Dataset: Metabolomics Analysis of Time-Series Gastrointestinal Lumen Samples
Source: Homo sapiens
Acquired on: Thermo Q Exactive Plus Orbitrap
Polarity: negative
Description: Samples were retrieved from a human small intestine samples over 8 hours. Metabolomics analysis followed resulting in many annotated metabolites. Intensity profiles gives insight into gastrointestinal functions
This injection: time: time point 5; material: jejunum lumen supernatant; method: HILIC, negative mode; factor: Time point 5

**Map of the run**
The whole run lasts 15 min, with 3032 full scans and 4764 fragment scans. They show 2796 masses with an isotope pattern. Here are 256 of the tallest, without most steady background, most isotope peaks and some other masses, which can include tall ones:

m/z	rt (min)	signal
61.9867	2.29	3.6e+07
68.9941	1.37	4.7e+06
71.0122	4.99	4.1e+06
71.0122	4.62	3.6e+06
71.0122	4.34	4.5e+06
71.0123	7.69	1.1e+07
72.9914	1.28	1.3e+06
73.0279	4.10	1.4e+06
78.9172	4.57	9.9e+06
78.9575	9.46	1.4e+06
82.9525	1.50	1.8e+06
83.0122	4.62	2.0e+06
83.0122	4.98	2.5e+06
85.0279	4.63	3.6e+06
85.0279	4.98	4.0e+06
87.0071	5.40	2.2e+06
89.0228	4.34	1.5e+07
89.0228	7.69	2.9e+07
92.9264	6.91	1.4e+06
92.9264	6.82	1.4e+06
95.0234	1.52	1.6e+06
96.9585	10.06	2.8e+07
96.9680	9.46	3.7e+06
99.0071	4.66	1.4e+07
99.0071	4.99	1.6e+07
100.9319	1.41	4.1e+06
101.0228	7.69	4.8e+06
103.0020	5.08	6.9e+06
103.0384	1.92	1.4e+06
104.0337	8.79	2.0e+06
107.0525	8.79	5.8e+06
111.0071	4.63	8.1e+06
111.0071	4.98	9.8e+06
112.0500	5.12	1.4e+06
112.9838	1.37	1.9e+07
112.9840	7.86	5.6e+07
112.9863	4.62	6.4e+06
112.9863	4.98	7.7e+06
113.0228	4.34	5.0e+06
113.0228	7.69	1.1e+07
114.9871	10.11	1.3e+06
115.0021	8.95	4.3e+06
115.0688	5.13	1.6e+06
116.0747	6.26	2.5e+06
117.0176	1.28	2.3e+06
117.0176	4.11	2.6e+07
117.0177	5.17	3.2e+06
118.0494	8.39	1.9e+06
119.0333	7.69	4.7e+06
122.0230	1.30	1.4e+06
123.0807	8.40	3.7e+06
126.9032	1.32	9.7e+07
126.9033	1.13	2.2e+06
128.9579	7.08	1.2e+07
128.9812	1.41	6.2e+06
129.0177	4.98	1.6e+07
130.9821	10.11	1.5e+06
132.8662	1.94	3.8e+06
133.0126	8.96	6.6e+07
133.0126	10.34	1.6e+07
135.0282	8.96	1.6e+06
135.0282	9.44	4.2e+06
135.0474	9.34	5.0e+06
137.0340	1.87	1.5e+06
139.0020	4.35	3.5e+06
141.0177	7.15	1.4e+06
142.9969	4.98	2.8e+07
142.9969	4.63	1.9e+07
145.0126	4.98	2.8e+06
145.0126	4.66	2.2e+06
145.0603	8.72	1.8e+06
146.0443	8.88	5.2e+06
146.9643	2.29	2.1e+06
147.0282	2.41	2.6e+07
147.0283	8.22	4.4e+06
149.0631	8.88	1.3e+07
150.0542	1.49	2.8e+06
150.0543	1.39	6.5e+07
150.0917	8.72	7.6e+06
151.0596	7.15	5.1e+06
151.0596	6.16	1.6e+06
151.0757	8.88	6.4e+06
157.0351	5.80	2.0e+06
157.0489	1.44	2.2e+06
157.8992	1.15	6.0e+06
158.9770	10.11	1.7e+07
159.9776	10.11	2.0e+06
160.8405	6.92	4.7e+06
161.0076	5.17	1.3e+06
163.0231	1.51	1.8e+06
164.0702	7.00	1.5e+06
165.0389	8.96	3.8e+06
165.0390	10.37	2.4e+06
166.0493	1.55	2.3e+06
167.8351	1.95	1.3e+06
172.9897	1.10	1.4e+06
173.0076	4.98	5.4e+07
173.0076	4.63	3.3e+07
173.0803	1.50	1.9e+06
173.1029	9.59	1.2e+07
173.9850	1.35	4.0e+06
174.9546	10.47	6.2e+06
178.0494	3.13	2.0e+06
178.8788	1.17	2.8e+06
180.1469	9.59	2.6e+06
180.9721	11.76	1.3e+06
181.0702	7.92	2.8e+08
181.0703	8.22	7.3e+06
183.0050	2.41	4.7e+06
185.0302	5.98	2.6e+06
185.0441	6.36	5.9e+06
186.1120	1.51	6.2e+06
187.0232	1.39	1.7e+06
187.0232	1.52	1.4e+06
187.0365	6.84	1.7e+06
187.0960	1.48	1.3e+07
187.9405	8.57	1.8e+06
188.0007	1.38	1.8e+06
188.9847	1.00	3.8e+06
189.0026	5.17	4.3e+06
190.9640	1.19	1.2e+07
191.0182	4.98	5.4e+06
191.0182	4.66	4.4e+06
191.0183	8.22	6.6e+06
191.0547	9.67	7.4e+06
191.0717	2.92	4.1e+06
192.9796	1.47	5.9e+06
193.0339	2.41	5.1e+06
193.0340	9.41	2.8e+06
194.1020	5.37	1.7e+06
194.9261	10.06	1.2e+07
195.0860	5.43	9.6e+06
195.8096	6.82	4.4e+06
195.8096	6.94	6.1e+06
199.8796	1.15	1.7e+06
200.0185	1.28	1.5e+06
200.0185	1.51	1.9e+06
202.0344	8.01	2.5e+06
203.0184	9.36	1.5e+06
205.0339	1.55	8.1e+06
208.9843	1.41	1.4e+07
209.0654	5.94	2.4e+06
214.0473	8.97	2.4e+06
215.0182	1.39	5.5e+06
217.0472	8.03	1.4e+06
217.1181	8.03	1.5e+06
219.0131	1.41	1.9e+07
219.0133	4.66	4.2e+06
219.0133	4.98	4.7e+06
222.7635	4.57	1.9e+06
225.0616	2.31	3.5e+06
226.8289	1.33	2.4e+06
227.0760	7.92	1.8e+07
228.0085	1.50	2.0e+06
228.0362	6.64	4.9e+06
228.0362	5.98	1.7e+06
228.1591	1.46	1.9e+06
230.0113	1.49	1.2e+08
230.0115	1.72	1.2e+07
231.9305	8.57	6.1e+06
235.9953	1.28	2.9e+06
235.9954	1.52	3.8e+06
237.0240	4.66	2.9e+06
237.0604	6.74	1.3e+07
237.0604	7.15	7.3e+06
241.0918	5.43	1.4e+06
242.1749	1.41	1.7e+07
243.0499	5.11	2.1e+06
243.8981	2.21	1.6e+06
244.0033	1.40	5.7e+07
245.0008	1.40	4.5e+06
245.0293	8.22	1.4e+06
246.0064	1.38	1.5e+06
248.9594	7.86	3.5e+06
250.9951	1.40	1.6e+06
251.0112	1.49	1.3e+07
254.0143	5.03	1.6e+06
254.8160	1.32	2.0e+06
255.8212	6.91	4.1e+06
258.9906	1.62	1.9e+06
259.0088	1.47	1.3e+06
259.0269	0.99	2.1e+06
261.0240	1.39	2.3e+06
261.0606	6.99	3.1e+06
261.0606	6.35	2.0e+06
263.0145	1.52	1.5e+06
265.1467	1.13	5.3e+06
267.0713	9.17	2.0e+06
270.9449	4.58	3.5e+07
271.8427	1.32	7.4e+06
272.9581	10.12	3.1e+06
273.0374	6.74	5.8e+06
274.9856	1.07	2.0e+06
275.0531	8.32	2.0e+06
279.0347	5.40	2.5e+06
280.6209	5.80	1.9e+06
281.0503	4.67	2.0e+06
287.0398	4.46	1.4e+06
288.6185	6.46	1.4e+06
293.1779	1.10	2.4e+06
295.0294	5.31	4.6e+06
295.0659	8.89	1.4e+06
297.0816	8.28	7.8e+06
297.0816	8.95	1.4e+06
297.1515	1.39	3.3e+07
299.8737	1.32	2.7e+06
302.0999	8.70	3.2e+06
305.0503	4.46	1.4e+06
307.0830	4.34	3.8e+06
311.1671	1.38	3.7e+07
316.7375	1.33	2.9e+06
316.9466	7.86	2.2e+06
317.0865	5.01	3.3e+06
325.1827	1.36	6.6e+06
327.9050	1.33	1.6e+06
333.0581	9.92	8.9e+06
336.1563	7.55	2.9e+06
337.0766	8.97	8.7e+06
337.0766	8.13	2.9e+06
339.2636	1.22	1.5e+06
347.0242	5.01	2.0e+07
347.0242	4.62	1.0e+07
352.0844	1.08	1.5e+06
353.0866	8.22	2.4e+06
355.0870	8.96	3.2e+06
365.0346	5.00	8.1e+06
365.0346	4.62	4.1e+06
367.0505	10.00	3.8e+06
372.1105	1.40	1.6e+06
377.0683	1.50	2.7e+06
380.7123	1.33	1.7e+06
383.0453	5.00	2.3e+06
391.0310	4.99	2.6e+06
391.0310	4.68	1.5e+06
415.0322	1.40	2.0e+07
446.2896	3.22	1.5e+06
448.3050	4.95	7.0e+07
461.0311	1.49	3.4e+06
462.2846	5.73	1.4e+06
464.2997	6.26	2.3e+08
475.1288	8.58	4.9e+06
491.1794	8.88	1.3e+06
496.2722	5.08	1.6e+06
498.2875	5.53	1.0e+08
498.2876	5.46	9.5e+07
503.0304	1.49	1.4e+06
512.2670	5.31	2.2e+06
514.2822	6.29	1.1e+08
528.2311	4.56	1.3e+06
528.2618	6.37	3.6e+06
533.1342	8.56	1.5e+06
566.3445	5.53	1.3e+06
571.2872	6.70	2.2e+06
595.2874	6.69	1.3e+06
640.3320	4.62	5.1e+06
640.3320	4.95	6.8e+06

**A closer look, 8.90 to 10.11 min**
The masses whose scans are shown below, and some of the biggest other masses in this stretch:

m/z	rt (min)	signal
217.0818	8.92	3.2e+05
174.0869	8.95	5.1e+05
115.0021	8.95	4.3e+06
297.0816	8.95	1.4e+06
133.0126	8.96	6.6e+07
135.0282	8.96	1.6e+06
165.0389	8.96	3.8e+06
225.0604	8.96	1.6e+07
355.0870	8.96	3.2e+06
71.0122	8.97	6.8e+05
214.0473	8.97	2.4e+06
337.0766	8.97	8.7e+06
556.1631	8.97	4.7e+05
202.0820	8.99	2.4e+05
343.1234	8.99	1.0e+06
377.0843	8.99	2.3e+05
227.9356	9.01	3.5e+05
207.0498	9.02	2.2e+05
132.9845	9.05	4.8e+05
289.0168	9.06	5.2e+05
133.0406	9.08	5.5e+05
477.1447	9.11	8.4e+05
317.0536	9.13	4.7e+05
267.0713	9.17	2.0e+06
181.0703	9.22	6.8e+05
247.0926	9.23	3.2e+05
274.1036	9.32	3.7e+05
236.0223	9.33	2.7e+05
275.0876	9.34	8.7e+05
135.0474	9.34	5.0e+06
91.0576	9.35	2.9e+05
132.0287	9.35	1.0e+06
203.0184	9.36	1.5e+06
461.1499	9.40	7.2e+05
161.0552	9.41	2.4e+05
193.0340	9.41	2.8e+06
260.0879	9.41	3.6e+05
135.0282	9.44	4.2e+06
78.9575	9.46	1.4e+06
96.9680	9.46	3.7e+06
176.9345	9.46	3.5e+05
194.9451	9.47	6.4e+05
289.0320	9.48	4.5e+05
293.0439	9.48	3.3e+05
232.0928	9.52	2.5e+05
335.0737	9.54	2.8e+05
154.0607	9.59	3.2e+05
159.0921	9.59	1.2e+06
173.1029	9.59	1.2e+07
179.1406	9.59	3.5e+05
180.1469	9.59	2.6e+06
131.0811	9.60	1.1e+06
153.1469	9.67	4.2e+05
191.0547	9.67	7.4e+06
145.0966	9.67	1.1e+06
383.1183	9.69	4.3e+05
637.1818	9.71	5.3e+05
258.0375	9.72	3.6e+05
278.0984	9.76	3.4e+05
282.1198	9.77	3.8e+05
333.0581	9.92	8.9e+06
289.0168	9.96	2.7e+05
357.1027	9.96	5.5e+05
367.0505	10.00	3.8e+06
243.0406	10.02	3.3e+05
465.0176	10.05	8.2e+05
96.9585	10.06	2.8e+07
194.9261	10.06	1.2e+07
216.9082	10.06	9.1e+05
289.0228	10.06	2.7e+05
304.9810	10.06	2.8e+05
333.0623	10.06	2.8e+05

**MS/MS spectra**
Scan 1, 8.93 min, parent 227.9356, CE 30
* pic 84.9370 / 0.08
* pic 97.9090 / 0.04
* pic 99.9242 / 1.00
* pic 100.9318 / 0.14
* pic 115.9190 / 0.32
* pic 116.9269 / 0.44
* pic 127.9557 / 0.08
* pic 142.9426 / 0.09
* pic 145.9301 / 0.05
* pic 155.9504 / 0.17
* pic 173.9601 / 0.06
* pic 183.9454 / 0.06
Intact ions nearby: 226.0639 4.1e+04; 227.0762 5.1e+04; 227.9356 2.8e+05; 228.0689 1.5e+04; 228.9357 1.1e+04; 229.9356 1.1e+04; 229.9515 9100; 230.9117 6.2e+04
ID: Likely inorganic or metal-containing ion. Estimated probability 0.80.

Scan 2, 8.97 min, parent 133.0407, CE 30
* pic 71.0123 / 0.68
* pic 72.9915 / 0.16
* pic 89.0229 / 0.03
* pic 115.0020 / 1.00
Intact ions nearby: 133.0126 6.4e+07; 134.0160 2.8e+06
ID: Unknown. The spectrum may be mixed.

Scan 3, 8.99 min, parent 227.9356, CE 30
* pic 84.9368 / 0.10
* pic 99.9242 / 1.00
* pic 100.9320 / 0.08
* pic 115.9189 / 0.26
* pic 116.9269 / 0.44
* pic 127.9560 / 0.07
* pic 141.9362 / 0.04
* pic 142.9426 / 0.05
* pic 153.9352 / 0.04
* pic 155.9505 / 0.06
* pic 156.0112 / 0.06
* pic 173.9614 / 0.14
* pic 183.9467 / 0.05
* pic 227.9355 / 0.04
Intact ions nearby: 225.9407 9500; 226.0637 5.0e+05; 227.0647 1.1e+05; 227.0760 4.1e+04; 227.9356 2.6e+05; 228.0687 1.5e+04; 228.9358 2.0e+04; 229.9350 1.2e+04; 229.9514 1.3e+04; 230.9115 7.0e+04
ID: Likely inorganic or metal-containing ion. Estimated probability 0.80.

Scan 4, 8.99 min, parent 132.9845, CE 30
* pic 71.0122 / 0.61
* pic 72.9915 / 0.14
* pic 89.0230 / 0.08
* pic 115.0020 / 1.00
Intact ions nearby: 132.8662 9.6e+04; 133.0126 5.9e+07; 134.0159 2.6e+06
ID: Unknown. The spectrum may be mixed.

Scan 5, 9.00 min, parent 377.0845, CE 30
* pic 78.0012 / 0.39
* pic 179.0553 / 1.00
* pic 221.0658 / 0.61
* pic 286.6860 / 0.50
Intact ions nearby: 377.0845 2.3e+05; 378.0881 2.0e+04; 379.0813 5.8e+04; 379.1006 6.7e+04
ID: Tentatively Palatinose, OCC1OC(OCC2OC(O)(CO)C(O)C2O)C(O)C(O)C1O or a related isomer (C12H22O11, [M+Cl]-). Estimated probability 0.52.
Ranked candidates for C12H22O11 [M+Cl]-:
  41% Palatinose, OCC1OC(OCC2OC(O)(CO)C(O)C2O)C(O)C(O)C1O
  59% not listed
Peak assignments:
  179.0553 C6H11O6-
  221.0658 C8H13O7-

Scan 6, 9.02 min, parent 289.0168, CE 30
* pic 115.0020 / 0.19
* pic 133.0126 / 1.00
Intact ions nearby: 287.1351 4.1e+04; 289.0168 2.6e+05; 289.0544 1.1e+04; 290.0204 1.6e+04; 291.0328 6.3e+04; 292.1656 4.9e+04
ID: Tentative composition C10H9O10-. Estimated probability 0.56.
Ranked candidates for C10H10O10 [M-H]-:
  10% O=CCC1(O)CC(=O)OC(C(=O)O)CC(=O)OOC1=O
  4% 1,4,7,10,13-pentaoxacyclopentadecane-2,5,8,11,14-pentone, O=C1COC(=O)COC(=O)COC(=O)COC(=O)CO1
  86% not listed
Peak assignments:
  115.0020 C4H3O4-
  133.0126 C4H5O5-

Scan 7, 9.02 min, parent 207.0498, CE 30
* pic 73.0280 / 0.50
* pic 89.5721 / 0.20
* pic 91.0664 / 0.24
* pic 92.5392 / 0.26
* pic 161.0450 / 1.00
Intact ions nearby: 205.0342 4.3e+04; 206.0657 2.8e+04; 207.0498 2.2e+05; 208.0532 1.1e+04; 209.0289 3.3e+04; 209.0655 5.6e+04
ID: Tentative composition C7H11O7-. Estimated probability 0.52.
Peak assignments:
  73.0280 C3H5O2-
  161.0450 C6H9O5- (CH2O2 lost)

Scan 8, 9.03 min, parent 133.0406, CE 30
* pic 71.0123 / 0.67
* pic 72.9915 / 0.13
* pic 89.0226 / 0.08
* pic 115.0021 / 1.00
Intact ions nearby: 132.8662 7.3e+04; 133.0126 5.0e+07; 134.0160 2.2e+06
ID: Not annotated. The spectrum may be mixed.

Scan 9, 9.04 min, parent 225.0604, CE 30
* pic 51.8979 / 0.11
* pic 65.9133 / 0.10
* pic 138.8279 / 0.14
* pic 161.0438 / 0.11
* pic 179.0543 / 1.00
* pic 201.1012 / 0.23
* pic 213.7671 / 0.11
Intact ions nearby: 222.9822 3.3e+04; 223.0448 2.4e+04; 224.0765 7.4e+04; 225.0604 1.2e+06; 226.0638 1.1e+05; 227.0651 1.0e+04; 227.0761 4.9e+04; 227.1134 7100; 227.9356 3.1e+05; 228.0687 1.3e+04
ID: Tentative composition C7H13O8-. Estimated probability 0.86. Class: Organooxygen compounds.
Peak assignments:
  161.0438 C6H9O5- (CH2O2 + H2O lost)
  179.0543 C6H11O6- (CH2O2 lost)

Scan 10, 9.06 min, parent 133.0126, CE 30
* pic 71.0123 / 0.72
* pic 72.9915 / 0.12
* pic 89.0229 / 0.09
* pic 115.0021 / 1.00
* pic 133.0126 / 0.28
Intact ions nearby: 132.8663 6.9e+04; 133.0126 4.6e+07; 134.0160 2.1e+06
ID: The ion is C4H5O5-. Estimated probability 0.92.
Peak assignments:
  71.0123 C3H3O2- (CH2O3 lost)
  72.9915 C2HO3- (C2H4O2 lost)
  89.0229 C3H5O3- (CO2 lost)
  115.0021 C4H3O4- (H2O lost)
  133.0126 precursor

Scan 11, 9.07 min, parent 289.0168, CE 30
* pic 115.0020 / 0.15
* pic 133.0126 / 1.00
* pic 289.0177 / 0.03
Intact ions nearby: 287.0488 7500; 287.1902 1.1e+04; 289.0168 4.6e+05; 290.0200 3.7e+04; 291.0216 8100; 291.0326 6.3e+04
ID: Tentative composition C10H9O10-. Estimated probability 0.56.
Ranked candidates for C10H10O10 [M-H]-:
  10% O=CCC1(O)CC(=O)OC(C(=O)O)CC(=O)OOC1=O
  4% 1,4,7,10,13-pentaoxacyclopentadecane-2,5,8,11,14-pentone, O=C1COC(=O)COC(=O)COC(=O)COC(=O)CO1
  86% not listed
Peak assignments:
  115.0020 C4H3O4-
  133.0126 C4H5O5-
  289.0177 precursor

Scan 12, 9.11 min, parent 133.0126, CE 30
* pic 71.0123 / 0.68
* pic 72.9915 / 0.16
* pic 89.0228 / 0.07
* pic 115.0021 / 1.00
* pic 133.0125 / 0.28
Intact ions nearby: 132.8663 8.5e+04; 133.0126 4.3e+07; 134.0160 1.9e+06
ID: The ion is C4H5O5-. Estimated probability 0.92.
Peak assignments:
  71.0123 C3H3O2- (CH2O3 lost)
  72.9915 C2HO3- (C2H4O2 lost)
  89.0228 C3H5O3- (CO2 lost)
  115.0021 C4H3O4- (H2O lost)
  133.0125 precursor

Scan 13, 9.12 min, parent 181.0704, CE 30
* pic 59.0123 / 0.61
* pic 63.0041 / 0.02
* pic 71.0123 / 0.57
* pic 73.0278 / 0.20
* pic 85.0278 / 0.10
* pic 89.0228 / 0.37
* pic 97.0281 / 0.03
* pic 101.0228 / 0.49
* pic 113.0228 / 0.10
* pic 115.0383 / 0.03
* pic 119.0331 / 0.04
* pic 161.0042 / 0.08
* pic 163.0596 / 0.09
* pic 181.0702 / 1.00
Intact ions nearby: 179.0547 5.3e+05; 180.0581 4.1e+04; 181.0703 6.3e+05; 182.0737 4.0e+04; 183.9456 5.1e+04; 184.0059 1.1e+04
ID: [M-H]- of C6H14O6. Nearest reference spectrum Mannitol, OCC(O)C(O)C(O)C(O)CO; the fit is partial, so an isomer is as likely. Belongs to Organic oxygen compounds / Organooxygen compounds.
Peak assignments:
  59.0123 C2H3O2-
  71.0123 C3H3O2-
  73.0278 C3H5O2-
  85.0278 C4H5O2-
  89.0228 C3H5O3- (C3H8O3 lost)
  101.0228 C4H5O3-
  113.0228 C5H5O3-
  119.0331 C4H7O4- (C2H6O2 lost)
  163.0596 C6H11O5- (H2O lost)
  181.0702 precursor

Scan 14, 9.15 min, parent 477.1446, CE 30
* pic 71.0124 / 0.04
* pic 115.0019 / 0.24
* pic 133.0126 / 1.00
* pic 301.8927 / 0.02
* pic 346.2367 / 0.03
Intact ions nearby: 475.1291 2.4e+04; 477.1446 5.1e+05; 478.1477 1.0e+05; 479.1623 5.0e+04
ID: Candidate ion formulas, none certain: C17H25N4O12- 0.35. Low-mass fragments fit 115.0019 C4H3O4-.

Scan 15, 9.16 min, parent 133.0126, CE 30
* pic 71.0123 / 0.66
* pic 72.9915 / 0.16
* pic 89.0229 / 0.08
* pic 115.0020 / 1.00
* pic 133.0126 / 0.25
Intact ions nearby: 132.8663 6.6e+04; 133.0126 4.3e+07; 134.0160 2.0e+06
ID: The ion is C4H5O5-. Estimated probability 0.92.
Peak assignments:
  71.0123 C3H3O2- (CH2O3 lost)
  72.9915 C2HO3- (C2H4O2 lost)
  89.0229 C3H5O3- (CO2 lost)
  115.0020 C4H3O4- (H2O lost)
  133.0126 precursor

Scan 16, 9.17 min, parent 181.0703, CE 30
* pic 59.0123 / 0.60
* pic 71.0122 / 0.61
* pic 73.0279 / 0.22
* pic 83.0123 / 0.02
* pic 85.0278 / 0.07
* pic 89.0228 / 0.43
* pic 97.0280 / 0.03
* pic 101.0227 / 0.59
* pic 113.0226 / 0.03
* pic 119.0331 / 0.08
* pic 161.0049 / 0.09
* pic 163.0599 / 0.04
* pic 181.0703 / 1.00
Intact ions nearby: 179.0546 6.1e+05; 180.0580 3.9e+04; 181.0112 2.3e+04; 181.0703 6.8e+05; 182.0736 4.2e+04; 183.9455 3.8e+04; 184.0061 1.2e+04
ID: Tentative: Mannitol (C6H14O6, [M-H]-), C(O)C(O)C(O)C(O)C(O)CO, or a close isomer. Regioisomers cannot be ruled out by MS2. Belongs to Organic oxygen compounds / Organooxygen compounds.
Peak assignments:
  59.0123 C2H3O2-
  71.0122 C3H3O2-
  73.0279 C3H5O2-
  85.0278 C4H5O2-
  89.0228 C3H5O3- (C3H8O3 lost)
  101.0227 C4H5O3-
  113.0226 C5H5O3-
  119.0331 C4H7O4- (C2H6O2 lost)
  163.0599 C6H11O5- (H2O lost)
  181.0703 precursor

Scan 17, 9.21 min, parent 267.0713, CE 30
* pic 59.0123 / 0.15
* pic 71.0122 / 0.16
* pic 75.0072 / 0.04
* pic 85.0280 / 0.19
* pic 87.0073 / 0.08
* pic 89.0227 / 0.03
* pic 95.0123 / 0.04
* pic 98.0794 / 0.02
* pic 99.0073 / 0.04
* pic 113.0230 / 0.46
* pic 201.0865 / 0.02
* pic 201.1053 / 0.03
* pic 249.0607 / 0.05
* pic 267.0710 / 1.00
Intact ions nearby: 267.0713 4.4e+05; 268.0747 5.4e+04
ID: Ion C9H15O9-, likely [M-H]- of C9H16O9; structure open. Estimated probability 0.98.
Ranked candidates for C9H16O9 [M-H]-:
  6% O=C(O)C1OC(OCC(O)CO)C(O)C(O)C1O (in silico)
  5% O=C(O)C1OC(C(O)C(O)CO)C(O)C(O)C1O
  4% O=C(O)C1OC(OC(CO)CO)C(O)C(O)C1O (in silico)
  85% not listed
Peak assignments:
  59.0123 C2H3O2-
  71.0122 C3H3O2-
  75.0072 C2H3O3-
  85.0280 C4H5O2-
  87.0073 C3H3O3-
  89.0227 C3H5O3-
  95.0123 C5H3O2-
  99.0073 C4H3O3-
  113.0230 C5H5O3-
  249.0607 C9H13O8- (H2O lost)
  267.0710 precursor

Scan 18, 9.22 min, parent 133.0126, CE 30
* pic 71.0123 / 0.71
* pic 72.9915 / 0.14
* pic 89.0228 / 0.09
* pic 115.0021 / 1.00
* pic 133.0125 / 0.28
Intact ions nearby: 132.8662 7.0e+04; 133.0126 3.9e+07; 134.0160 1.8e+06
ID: The ion is C4H5O5-. Estimated probability 0.92.
Peak assignments:
  71.0123 C3H3O2- (CH2O3 lost)
  72.9915 C2HO3- (C2H4O2 lost)
  89.0228 C3H5O3- (CO2 lost)
  115.0021 C4H3O4- (H2O lost)
  133.0125 precursor

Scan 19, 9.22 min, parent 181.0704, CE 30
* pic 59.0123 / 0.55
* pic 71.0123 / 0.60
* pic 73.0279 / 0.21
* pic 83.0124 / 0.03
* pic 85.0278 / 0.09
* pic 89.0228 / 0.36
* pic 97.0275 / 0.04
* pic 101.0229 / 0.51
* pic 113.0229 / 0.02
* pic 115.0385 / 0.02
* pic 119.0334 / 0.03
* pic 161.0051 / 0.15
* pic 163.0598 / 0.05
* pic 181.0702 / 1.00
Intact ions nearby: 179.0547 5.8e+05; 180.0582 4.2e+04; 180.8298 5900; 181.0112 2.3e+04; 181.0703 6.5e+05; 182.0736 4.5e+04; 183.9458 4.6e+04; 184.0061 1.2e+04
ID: C6H14O6, [M-H]-: Mannitol or an isomer (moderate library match). OCC(O)C(O)C(O)C(O)CO Isomers are not excluded. (Organic oxygen compounds / Organooxygen compounds).
Peak assignments:
  59.0123 C2H3O2-
  71.0123 C3H3O2-
  73.0279 C3H5O2-
  85.0278 C4H5O2-
  89.0228 C3H5O3- (C3H8O3 lost)
  101.0229 C4H5O3-
  113.0229 C5H5O3-
  119.0334 C4H7O4- (C2H6O2 lost)
  163.0598 C6H11O5- (H2O lost)
  181.0702 precursor

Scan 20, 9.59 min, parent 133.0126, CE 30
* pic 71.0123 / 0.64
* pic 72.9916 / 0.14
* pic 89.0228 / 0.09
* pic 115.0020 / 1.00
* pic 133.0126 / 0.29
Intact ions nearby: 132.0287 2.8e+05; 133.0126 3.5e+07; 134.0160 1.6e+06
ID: The ion is C4H5O5-. Estimated probability 0.92.
Peak assignments:
  71.0123 C3H3O2- (CH2O3 lost)
  72.9916 C2HO3- (C2H4O2 lost)
  89.0228 C3H5O3- (CO2 lost)
  115.0020 C4H3O4- (H2O lost)
  133.0126 precursor

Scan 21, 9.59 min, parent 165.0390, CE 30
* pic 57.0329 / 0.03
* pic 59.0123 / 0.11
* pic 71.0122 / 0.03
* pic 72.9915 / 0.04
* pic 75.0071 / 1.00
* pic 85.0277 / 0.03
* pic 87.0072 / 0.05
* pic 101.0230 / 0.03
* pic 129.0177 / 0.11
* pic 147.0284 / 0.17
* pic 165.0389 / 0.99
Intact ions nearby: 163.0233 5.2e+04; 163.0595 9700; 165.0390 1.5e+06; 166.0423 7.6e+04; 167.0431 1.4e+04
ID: Likely Xylonic acid, O=C(O)C(O)C(O)C(O)CO (C5H10O6, [M-H]-). Estimated probability 0.78. Class: Organooxygen compounds.
Ranked candidates for C5H10O6 [M-H]-:
  78% Xylonic acid, O=C(O)C(O)C(O)C(O)CO
  22% not listed
Peak assignments:
  59.0123 C2H3O2- acetate or sugar cross-ring ion
  72.9915 C2HO3- (C3H8O3 lost)
  75.0071 C2H3O3- (C3H6O3 lost)
  87.0072 C3H3O3- (C2H6O3 lost)
  129.0177 C5H5O4- (2 H2O lost)
  147.0284 C5H7O5- (H2O lost)
  165.0389 precursor

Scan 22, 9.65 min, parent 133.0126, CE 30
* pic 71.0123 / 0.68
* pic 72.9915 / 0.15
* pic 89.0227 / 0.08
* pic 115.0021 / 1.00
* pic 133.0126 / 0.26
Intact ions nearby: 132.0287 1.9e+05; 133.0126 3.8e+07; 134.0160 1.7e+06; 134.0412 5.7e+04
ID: The ion is C4H5O5-. Estimated probability 0.92.
Peak assignments:
  71.0123 C3H3O2- (CH2O3 lost)
  72.9915 C2HO3- (C2H4O2 lost)
  89.0227 C3H5O3- (CO2 lost)
  115.0021 C4H3O4- (H2O lost)
  133.0126 precursor

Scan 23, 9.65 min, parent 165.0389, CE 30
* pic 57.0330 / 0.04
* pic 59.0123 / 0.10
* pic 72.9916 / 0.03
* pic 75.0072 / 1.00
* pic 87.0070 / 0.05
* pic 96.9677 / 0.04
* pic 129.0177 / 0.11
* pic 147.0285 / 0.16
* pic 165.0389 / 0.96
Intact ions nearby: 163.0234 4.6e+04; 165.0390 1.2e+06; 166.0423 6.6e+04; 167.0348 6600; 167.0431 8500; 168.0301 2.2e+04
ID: Likely Xylonic acid, O=C(O)C(O)C(O)C(O)CO (C5H10O6, [M-H]-). Estimated probability 0.78. Class: Organooxygen compounds.
Ranked candidates for C5H10O6 [M-H]-:
  78% Xylonic acid, O=C(O)C(O)C(O)C(O)CO
  22% not listed
Peak assignments:
  59.0123 C2H3O2- acetate or sugar cross-ring ion
  75.0072 C2H3O3- (C3H6O3 lost)
  87.0070 C3H3O3- (C2H6O3 lost)
  129.0177 C5H5O4- (2 H2O lost)
  147.0285 C5H7O5- (H2O lost)
  165.0389 precursor

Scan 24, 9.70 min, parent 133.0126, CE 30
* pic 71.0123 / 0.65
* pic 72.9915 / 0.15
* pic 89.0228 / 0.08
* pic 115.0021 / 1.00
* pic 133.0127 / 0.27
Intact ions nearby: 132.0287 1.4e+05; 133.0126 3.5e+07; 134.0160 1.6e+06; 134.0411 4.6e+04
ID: The ion is C4H5O5-. Estimated probability 0.92.
Peak assignments:
  71.0123 C3H3O2- (CH2O3 lost)
  72.9915 C2HO3- (C2H4O2 lost)
  89.0228 C3H5O3- (CO2 lost)
  115.0021 C4H3O4- (H2O lost)
  133.0127 precursor

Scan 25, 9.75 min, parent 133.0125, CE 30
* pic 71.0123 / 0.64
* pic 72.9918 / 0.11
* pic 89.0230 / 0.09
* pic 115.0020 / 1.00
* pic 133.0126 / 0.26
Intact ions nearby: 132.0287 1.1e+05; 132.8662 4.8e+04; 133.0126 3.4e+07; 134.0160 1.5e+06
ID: The ion is C4H5O5-. Estimated probability 0.92.
Peak assignments:
  71.0123 C3H3O2- (CH2O3 lost)
  72.9918 C2HO3- (C2H4O2 lost)
  89.0230 C3H5O3- (CO2 lost)
  115.0020 C4H3O4- (H2O lost)
  133.0126 precursor

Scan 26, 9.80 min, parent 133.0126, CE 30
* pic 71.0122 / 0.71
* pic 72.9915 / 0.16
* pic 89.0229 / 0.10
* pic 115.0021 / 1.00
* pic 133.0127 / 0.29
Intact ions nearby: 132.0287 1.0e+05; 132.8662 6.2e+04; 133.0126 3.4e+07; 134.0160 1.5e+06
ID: The ion is C4H5O5-. Estimated probability 0.92.
Peak assignments:
  71.0122 C3H3O2- (CH2O3 lost)
  72.9915 C2HO3- (C2H4O2 lost)
  89.0229 C3H5O3- (CO2 lost)
  115.0021 C4H3O4- (H2O lost)
  133.0127 precursor

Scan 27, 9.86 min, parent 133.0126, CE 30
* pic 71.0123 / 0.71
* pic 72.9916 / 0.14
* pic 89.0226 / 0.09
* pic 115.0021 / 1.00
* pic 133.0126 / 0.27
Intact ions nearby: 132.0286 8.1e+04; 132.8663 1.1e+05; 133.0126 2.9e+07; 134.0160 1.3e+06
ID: The ion is C4H5O5-. Estimated probability 0.92.
Peak assignments:
  71.0123 C3H3O2- (CH2O3 lost)
  72.9916 C2HO3- (C2H4O2 lost)
  89.0226 C3H5O3- (CO2 lost)
  115.0021 C4H3O4- (H2O lost)
  133.0126 precursor

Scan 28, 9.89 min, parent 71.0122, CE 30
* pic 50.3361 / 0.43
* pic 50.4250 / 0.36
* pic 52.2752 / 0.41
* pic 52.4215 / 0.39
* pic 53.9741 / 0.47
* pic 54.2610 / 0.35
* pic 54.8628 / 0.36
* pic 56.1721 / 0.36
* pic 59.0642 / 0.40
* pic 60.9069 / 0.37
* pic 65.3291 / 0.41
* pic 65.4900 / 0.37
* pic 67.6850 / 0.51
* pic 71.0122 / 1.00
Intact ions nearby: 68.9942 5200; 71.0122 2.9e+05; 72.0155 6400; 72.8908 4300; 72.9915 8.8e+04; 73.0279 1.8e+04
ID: Likely inorganic or metal-containing ion. Estimated probability 0.65.

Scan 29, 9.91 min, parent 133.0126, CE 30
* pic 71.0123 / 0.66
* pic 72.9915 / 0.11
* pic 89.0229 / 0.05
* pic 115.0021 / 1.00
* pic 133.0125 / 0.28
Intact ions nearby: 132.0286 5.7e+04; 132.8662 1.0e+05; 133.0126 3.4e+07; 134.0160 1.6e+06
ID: The ion is C4H5O5-. Estimated probability 0.92.
Peak assignments:
  71.0123 C3H3O2- (CH2O3 lost)
  72.9915 C2HO3- (C2H4O2 lost)
  89.0229 C3H5O3- (CO2 lost)
  115.0021 C4H3O4- (H2O lost)
  133.0125 precursor

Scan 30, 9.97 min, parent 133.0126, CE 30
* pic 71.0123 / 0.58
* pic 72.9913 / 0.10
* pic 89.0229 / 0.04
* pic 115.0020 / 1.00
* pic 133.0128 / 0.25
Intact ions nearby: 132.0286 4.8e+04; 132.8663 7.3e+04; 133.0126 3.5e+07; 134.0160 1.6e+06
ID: The ion is C4H5O5-. Estimated probability 0.92.
Peak assignments:
  71.0123 C3H3O2- (CH2O3 lost)
  72.9913 C2HO3- (C2H4O2 lost)
  115.0020 C4H3O4- (H2O lost)
  133.0128 precursor

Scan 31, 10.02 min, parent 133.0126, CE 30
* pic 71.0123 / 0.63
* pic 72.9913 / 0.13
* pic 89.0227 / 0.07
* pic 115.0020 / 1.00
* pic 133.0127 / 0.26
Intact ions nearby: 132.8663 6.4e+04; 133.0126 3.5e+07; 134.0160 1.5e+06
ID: The ion is C4H5O5-. Estimated probability 0.92.
Peak assignments:
  71.0123 C3H3O2- (CH2O3 lost)
  72.9913 C2HO3- (C2H4O2 lost)
  89.0227 C3H5O3- (CO2 lost)
  115.0020 C4H3O4- (H2O lost)
  133.0127 precursor

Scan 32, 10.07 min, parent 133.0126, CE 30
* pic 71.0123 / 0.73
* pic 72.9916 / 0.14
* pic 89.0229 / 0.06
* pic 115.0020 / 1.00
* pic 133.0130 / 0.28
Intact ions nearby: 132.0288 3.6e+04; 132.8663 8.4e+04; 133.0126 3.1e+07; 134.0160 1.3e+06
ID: The ion is C4H5O5-. Estimated probability 0.92.
Peak assignments:
  71.0123 C3H3O2- (CH2O3 lost)
  72.9916 C2HO3- (C2H4O2 lost)
  89.0229 C3H5O3- (CO2 lost)
  115.0020 C4H3O4- (H2O lost)
  133.0130 precursor

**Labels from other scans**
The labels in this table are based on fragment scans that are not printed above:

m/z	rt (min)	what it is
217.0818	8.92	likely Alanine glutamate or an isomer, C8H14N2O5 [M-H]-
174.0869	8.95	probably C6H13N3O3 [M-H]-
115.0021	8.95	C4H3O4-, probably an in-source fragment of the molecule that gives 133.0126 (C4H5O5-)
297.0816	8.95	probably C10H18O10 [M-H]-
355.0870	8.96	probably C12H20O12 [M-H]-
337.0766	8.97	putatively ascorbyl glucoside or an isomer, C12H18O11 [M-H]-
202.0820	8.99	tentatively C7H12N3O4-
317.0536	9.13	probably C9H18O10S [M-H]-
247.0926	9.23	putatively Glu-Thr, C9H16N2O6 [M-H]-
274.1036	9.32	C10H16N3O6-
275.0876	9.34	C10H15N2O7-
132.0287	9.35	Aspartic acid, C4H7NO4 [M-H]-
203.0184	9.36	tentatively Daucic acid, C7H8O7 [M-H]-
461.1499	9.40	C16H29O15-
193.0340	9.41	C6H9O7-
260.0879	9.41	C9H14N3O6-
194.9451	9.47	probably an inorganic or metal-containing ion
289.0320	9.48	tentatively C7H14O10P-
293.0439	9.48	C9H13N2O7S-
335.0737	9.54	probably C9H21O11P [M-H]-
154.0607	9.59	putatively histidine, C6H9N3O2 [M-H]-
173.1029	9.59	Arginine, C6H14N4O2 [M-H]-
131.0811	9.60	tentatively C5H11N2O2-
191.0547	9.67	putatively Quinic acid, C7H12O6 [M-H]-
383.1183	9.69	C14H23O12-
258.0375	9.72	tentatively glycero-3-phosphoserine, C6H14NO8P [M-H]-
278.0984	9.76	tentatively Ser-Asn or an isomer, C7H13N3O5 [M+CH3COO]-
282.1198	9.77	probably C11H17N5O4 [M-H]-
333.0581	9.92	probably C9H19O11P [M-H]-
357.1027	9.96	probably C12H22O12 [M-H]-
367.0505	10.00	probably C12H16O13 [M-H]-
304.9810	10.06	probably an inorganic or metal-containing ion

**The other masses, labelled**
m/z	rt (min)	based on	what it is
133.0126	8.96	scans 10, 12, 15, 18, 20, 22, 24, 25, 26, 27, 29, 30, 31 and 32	C4H5O5-
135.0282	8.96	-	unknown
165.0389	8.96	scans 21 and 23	likely Xylonic acid, C5H10O6 [M-H]-
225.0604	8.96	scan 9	tentatively C7H13O8-
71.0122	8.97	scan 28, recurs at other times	probably an inorganic or metal-containing ion (perhaps background, or a peak's tail)
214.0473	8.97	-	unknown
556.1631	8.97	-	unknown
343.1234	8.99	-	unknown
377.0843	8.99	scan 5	tentatively Palatinose or an isomer, C12H22O11 [M+Cl]-
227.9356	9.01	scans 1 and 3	probably an inorganic or metal-containing ion
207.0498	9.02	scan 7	tentatively C7H11O7-
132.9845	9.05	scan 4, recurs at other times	unknown (perhaps background, or a peak's tail)
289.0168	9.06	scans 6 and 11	tentatively C10H9O10-
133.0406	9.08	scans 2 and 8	unknown
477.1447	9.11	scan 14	unknown
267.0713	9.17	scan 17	probably C9H16O9 [M-H]-
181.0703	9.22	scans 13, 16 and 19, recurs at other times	tentatively Mannitol or an isomer, C6H14O6 [M-H]- (perhaps background, or a peak's tail)
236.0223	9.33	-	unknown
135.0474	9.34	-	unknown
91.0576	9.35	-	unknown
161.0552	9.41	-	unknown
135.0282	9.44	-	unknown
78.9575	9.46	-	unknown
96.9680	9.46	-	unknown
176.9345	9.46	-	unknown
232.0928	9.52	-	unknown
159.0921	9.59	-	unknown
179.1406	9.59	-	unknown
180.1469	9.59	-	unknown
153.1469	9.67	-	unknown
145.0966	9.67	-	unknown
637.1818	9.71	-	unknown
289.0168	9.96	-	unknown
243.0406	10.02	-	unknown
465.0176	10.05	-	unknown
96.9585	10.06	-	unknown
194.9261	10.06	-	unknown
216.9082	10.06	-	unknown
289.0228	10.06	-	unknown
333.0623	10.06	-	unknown